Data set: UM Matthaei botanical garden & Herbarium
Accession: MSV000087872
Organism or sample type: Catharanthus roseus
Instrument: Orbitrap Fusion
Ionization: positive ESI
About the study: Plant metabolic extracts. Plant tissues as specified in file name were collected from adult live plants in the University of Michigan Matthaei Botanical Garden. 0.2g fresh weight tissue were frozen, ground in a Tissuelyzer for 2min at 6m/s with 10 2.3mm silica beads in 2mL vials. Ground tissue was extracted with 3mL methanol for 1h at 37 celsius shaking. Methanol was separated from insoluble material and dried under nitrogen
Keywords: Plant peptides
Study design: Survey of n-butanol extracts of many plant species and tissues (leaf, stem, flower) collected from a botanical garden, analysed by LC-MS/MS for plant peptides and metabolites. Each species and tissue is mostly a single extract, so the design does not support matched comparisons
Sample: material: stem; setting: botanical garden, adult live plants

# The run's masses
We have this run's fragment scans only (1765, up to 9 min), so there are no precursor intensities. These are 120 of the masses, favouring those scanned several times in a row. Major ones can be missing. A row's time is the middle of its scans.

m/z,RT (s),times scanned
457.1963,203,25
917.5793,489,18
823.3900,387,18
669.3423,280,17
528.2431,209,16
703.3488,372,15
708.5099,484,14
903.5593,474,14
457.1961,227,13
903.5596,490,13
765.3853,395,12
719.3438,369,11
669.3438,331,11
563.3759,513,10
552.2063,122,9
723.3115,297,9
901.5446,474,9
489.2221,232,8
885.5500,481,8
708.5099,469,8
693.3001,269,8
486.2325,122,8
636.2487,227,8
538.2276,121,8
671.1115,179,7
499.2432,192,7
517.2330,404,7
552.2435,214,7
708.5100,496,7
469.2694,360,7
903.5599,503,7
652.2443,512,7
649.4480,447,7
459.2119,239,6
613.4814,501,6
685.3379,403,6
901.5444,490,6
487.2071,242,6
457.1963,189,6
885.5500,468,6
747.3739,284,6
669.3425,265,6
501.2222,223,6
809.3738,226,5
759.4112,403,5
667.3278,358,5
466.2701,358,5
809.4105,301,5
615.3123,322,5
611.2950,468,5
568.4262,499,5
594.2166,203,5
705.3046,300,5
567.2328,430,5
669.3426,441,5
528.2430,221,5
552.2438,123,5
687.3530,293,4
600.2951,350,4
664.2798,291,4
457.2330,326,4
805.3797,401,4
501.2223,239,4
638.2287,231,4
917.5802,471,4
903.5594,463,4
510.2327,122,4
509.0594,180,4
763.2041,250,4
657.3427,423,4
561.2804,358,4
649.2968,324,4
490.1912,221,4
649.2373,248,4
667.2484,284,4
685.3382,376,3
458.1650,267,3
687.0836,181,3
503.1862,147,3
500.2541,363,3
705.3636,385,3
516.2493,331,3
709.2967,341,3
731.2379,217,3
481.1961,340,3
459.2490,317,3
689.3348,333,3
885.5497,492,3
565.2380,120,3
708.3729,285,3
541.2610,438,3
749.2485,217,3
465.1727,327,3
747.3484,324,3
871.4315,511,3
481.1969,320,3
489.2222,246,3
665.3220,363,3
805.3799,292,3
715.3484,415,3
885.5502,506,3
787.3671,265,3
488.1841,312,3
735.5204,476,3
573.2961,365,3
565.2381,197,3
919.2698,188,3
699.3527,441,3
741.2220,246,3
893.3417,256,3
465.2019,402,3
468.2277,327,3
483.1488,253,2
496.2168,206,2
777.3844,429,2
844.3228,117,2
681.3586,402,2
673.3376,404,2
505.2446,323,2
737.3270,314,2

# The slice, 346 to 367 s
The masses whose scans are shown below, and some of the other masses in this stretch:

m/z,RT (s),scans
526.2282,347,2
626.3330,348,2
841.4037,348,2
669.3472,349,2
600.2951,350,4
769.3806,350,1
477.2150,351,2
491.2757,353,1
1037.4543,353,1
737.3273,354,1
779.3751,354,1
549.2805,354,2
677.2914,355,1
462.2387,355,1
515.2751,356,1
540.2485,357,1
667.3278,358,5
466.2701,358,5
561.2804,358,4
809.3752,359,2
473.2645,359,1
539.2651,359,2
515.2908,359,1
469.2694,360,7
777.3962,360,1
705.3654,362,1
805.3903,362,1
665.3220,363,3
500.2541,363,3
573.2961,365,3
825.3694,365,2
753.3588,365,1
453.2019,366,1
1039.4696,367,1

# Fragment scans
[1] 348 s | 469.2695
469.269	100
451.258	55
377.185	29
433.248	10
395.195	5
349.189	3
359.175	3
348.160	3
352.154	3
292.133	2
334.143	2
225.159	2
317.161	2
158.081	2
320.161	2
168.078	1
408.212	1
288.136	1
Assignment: Ion C27H37N2O5+, likely [M+H]+ of C27H36N2O5; structure open. Confidence 0.99.
Fragment ions:
292.133 C19H18NO2+
352.154 C21H22NO4+
395.195 C23H27N2O4+ loss of C4H10O
433.248 C27H33N2O3+ loss of 2 H2O
451.258 C27H35N2O4+ loss of H2O
469.269 precursor

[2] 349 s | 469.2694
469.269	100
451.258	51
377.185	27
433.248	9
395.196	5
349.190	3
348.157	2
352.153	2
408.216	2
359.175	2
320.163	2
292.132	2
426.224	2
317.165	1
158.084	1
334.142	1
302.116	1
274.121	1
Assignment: Ion C27H37N2O5+, likely [M+H]+ of C27H36N2O5; structure open. Confidence 0.99.
Fragment ions:
349.190 C22H25N2O2+
395.196 C23H27N2O4+ loss of C4H10O
433.248 C27H33N2O3+ loss of 2 H2O
451.258 C27H35N2O4+ loss of H2O
469.269 precursor

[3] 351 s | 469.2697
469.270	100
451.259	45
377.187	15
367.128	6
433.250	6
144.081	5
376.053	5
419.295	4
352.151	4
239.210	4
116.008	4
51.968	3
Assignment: Ion C27H37N2O5+, likely [M+H]+ of C27H36N2O5; structure open. Confidence 0.94.
Fragment ions:
144.081 C10H10N+
433.250 C27H33N2O3+ loss of 2 H2O
451.259 C27H35N2O4+ loss of H2O
469.270 precursor

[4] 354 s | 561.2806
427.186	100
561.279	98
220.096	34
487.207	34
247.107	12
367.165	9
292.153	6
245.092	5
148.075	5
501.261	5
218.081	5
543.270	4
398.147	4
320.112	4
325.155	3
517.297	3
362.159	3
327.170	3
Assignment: Ion C29H41N2O9+, likely [M+H]+ of C29H40N2O9; structure open. Confidence 0.95.
Fragment ions:
148.075 C9H10NO+
218.081 C12H12NO3+
220.096 C12H14NO3+
245.092 C13H13N2O3+
247.107 C13H15N2O3+
292.153 C16H22NO4+
367.165 C21H23N2O4+
398.147 C18H24NO9+
427.186 C23H27N2O6+
487.207 C25H31N2O8+ loss of C4H10O
501.261 C27H37N2O7+ loss of C2H4O2
543.270 C29H39N2O8+ loss of H2O
561.279 precursor

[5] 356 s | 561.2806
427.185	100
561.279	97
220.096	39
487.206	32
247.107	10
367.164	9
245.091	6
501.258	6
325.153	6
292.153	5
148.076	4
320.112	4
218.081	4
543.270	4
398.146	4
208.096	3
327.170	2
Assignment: Ion C29H41N2O9+, likely [M+H]+ of C29H40N2O9; structure open. Confidence 0.95.
Fragment ions:
148.076 C9H10NO+
218.081 C12H12NO3+
220.096 C12H14NO3+
245.091 C13H13N2O3+
247.107 C13H15N2O3+
292.153 C16H22NO4+
320.112 C16H18NO6+
325.153 C19H21N2O3+
367.164 C21H23N2O4+
427.185 C23H27N2O6+
487.206 C25H31N2O8+ loss of C4H10O
501.258 C27H37N2O7+ loss of C2H4O2
561.279 precursor

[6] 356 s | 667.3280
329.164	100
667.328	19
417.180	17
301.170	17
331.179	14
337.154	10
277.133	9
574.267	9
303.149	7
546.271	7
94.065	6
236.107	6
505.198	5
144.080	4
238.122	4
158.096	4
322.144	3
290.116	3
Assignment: Tentative composition C32H52NaO13+. This scan alone may not settle the call. Much of the strong signal is not assigned to this ion.

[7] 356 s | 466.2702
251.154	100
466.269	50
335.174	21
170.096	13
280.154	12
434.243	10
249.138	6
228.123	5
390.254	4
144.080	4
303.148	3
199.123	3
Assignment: Ion C27H36N3O4+, likely [M+H]+ of C27H35N3O4; structure open. Confidence 0.86.
Fragment ions:
170.096 C12H12N+
228.123 C11H18NO4+
249.138 C17H17N2+
251.154 C17H19N2+
280.154 C15H22NO4+
335.174 C21H23N2O2+
434.243 C26H32N3O3+ loss of CH4O
466.269 precursor

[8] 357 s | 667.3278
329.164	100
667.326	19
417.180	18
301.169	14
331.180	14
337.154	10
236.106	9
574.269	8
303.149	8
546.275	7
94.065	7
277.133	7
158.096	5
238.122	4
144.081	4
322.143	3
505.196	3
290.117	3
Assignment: Tentative composition C32H52NaO13+. This scan alone may not settle the call. Much of the strong signal is not assigned to this ion.

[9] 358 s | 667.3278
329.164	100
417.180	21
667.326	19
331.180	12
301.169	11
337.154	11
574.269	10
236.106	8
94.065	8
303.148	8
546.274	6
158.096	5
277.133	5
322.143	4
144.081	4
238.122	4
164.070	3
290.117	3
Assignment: Tentative composition C32H52NaO13+. This scan alone may not settle the call. Much of the strong signal is not assigned to this ion.

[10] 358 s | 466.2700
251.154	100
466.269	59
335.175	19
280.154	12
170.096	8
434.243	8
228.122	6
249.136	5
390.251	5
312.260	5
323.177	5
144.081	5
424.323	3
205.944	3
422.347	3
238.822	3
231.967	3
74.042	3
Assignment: Ion C27H36N3O4+, likely [M+H]+ of C27H35N3O4; structure open. Confidence 0.85.
Fragment ions:
144.081 C10H10N+
170.096 C12H12N+
251.154 C17H19N2+
280.154 C15H22NO4+
323.177 C20H23N2O2+
335.175 C21H23N2O2+
434.243 C26H32N3O3+ loss of CH4O
466.269 precursor

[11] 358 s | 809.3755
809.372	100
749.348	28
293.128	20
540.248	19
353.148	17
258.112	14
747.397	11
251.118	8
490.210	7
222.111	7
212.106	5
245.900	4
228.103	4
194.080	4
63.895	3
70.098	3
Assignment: Ion C45H53N4O10+, likely [M+H]+ of C45H52N4O10; structure open. Confidence 0.91.
Fragment ions:
194.080 C8H10N4O2+•
212.106 C14H14NO+
222.111 C10H14N4O2+•
228.103 C14H14NO2+
251.118 C16H15N2O+
293.128 C18H17N2O2+
353.148 C17H23NO7+•
490.210 C28H30N2O6+•
540.248 C32H34N3O5+
809.372 precursor

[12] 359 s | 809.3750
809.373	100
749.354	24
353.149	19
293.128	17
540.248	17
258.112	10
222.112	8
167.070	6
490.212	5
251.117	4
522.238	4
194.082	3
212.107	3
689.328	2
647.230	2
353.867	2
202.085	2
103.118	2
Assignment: Ion C45H53N4O10+, likely [M+H]+ of C45H52N4O10; structure open. Confidence 0.91.
Fragment ions:
167.070 C9H11O3+
194.082 C10H12NO3+
212.107 C14H14NO+
222.112 C12H16NO3+
251.117 C13H17NO4+•
258.112 C15H16NO3+
293.128 C18H17N2O2+
353.149 C20H21N2O4+
490.212 C31H28N3O3+
522.238 C32H32N3O4+
540.248 C32H34N3O5+
647.230 C39H35O9+
689.328 C38H47N3O9+•
749.354 C43H49N4O8+ loss of C2H4O2
809.373 precursor

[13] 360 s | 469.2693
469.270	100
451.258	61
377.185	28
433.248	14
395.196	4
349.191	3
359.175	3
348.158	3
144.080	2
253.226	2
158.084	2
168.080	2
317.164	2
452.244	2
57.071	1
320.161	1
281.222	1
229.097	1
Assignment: Ion C27H37N2O5+, likely [M+H]+ of C27H36N2O5; structure open. Confidence 0.99.
Fragment ions:
349.191 C22H25N2O2+
395.196 C23H27N2O4+ loss of C4H10O
433.248 C27H33N2O3+ loss of 2 H2O
451.258 C27H35N2O4+ loss of H2O
469.270 precursor

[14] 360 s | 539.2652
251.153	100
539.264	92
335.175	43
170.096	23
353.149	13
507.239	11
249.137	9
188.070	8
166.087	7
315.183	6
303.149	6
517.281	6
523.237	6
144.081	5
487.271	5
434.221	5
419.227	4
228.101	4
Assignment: Ion C32H35N4O4+, likely [M+H]+ of C32H34N4O4; structure open. Confidence 0.79.
Fragment ions:
144.081 C10H10N+
166.087 C9H12NO2+
170.096 C12H12N+
188.070 C11H10NO2+
228.101 C14H14NO2+
251.153 C17H19N2+
303.149 C20H19N2O+
315.183 C17H23N4O2+
335.175 C21H23N2O2+
353.149 C20H21N2O4+
507.239 C31H31N4O3+ loss of CH4O
523.237 C31H31N4O4+ loss of CH4
539.264 precursor
Possible structures for C32H34N4O4 [M+H]+ (probability):
CC=C1CN2CCc3c([nH]c4ccccc34)C2CC1C(C(=O)OC)C1NC(C(=O)O)Cc2c1[nH]c1ccccc21 (in silico), p=0.15
other, p=0.85

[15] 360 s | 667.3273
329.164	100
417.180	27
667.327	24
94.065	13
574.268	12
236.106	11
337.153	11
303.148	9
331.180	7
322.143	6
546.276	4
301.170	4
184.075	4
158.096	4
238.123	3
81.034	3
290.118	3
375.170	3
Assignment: Tentative composition C32H52NaO13+. This scan alone may not settle the call. Much of the strong signal is not assigned to this ion.

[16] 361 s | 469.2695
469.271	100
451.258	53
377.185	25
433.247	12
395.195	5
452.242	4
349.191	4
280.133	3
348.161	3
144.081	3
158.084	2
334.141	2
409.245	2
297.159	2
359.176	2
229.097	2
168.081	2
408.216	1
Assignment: Ion C27H37N2O5+, likely [M+H]+ of C27H36N2O5; structure open. Confidence 0.98.
Fragment ions:
144.081 C10H10N+
280.133 C18H18NO2+
349.191 C22H25N2O2+
395.195 C23H27N2O4+ loss of C4H10O
433.247 C27H33N2O3+ loss of 2 H2O
451.258 C27H35N2O4+ loss of H2O
452.242 C27H34NO5+ loss of NH3
469.271 precursor

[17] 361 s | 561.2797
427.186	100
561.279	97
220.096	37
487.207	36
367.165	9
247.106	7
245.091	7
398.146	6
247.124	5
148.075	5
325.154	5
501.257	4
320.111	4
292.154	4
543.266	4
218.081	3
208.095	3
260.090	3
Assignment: Ion C29H41N2O9+, likely [M+H]+ of C29H40N2O9; structure open. Confidence 0.95.
Fragment ions:
148.075 C9H10NO+
220.096 C12H14NO3+
247.124 C17H15N2+
292.154 C16H22NO4+
325.154 C19H21N2O3+
367.165 C21H23N2O4+
398.146 C18H24NO9+
427.186 C23H27N2O6+
487.207 C25H31N2O8+ loss of C4H10O
561.279 precursor

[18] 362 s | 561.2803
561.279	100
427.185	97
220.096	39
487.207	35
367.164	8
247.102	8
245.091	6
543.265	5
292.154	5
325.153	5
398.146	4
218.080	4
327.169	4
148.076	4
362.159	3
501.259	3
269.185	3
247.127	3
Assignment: Ion C29H41N2O9+, likely [M+H]+ of C29H40N2O9; structure open. Confidence 0.95.
Fragment ions:
220.096 C12H14NO3+
292.154 C16H22NO4+
325.153 C19H21N2O3+
367.164 C21H23N2O4+
398.146 C18H24NO9+
427.185 C23H27N2O6+
487.207 C25H31N2O8+ loss of C4H10O
561.279 precursor

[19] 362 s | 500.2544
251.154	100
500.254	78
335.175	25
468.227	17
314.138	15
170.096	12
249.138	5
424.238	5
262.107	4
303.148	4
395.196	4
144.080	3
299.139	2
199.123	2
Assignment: Composition C30H34N3O4+; not identified further. Confidence 0.97.
Fragment ions:
170.096 C12H12N+
249.138 C17H17N2+
251.154 C17H19N2+
262.107 C14H16NO4+
314.138 C18H20NO4+
335.175 C21H23N2O2+
424.238 C28H30N3O+ loss of C2H4O3
468.227 C29H30N3O3+ loss of CH4O
500.254 precursor

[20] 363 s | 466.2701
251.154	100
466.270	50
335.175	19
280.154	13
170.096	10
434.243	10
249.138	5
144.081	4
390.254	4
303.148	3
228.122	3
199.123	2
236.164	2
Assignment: Ion C27H36N3O4+, likely [M+H]+ of C27H35N3O4; structure open. Confidence 0.86.
Fragment ions:
144.081 C10H10N+
170.096 C12H12N+
249.138 C17H17N2+
251.154 C17H19N2+
280.154 C15H22NO4+
335.175 C21H23N2O2+
434.243 C26H32N3O3+ loss of CH4O
466.270 precursor

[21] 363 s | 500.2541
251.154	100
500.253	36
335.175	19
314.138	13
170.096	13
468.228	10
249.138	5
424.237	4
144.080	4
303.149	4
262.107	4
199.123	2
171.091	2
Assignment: Composition C30H34N3O4+; not identified further. Confidence 0.97.
Fragment ions:
144.080 C10H10N+
170.096 C12H12N+
249.138 C17H17N2+
251.154 C17H19N2+
314.138 C18H20NO4+
335.175 C21H23N2O2+
424.237 C28H30N3O+ loss of C2H4O3
468.228 C29H30N3O3+ loss of CH4O
500.253 precursor

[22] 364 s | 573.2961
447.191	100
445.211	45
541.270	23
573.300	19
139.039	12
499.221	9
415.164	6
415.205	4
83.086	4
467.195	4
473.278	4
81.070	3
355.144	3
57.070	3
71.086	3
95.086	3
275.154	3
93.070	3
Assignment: Mass differences fit CH4O to 541.270. Candidate ion formulas, none certain: C34H41N2O6+, score 0.13.

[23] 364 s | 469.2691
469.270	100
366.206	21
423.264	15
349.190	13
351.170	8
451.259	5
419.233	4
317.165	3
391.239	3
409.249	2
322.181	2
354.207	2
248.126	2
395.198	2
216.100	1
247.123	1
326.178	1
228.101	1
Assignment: Ion C27H37N2O5+, likely [M+H]+ of C27H36N2O5; structure open. Confidence 0.85.
Fragment ions:
228.101 C14H14NO2+
247.123 C17H15N2+
322.181 C21H24NO2+
349.190 C22H25N2O2+
351.170 C21H23N2O3+
354.207 C22H28NO3+
366.206 C23H28NO3+
391.239 C25H31N2O2+ loss of C2H6O3
395.198 C23H27N2O4+ loss of C4H10O
409.249 C25H33N2O3+ loss of C2H4O2
419.233 C26H31N2O3+
423.264 C26H35N2O3+ loss of CH2O2
451.259 C27H35N2O4+ loss of H2O
469.270 precursor

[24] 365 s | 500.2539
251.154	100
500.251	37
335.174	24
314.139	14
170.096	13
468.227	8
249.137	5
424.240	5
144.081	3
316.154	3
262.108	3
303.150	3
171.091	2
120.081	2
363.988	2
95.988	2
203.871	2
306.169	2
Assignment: Composition C30H34N3O4+; not identified further. Confidence 0.97.
Fragment ions:
170.096 C12H12N+
251.154 C17H19N2+
314.139 C18H20NO4+
335.174 C21H23N2O2+
424.240 C28H30N3O+ loss of C2H4O3
468.227 C29H30N3O3+ loss of CH4O
500.251 precursor

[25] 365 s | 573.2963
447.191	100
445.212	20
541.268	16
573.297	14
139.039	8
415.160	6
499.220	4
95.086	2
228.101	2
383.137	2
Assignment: Candidate ion formulas, none certain: C34H41N2O6+, score 0.10.

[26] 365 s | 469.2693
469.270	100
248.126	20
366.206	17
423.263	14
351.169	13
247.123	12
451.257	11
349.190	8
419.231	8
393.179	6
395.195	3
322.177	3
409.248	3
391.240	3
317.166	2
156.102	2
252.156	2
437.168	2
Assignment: Ion C27H37N2O5+, likely [M+H]+ of C27H36N2O5; structure open. Confidence 0.84.
Fragment ions:
156.102 C8H14NO2+
247.123 C17H15N2+
322.177 C18H26O5+•
349.190 C22H25N2O2+
351.169 C21H23N2O3+
366.206 C23H28NO3+
391.240 C25H31N2O2+ loss of C2H6O3
395.195 C23H27N2O4+ loss of C4H10O
409.248 C25H33N2O3+ loss of C2H4O2
419.231 C26H31N2O3+
423.263 C26H35N2O3+ loss of CH2O2
469.270 precursor

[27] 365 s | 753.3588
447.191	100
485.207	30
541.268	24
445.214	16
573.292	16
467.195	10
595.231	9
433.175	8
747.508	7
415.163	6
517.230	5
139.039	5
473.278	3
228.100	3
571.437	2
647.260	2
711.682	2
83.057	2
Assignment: Candidate ion formulas, none certain: C40H53N2O12+, score 0.08.

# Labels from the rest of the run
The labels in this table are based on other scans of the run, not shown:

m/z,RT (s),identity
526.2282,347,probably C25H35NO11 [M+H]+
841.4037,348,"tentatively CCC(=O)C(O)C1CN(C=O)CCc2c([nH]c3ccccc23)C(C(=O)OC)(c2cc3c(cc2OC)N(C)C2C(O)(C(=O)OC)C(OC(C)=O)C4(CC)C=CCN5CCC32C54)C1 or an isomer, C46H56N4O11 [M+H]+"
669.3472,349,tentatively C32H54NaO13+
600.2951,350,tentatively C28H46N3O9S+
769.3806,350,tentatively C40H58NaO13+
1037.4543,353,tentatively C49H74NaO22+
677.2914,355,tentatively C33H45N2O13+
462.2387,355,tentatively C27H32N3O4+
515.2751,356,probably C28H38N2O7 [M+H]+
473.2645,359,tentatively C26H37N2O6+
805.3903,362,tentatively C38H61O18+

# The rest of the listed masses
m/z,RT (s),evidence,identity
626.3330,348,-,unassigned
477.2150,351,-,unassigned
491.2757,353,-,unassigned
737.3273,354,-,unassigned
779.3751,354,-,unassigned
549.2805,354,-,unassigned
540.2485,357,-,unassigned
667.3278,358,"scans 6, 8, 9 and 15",tentatively C32H52NaO13+ (the spectrum may be mixed)
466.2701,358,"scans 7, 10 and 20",probably C27H35N3O4 [M+H]+
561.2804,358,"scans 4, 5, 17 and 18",probably C29H40N2O9 [M+H]+
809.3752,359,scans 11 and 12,probably C45H52N4O10 [M+H]+
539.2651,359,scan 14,probably C32H34N4O4 [M+H]+
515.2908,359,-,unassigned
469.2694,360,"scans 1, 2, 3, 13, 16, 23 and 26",probably C27H36N2O5 [M+H]+
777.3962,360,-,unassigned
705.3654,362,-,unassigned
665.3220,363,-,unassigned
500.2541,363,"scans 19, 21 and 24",C30H34N3O4+
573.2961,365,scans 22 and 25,unassigned
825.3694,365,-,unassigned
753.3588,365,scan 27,unassigned
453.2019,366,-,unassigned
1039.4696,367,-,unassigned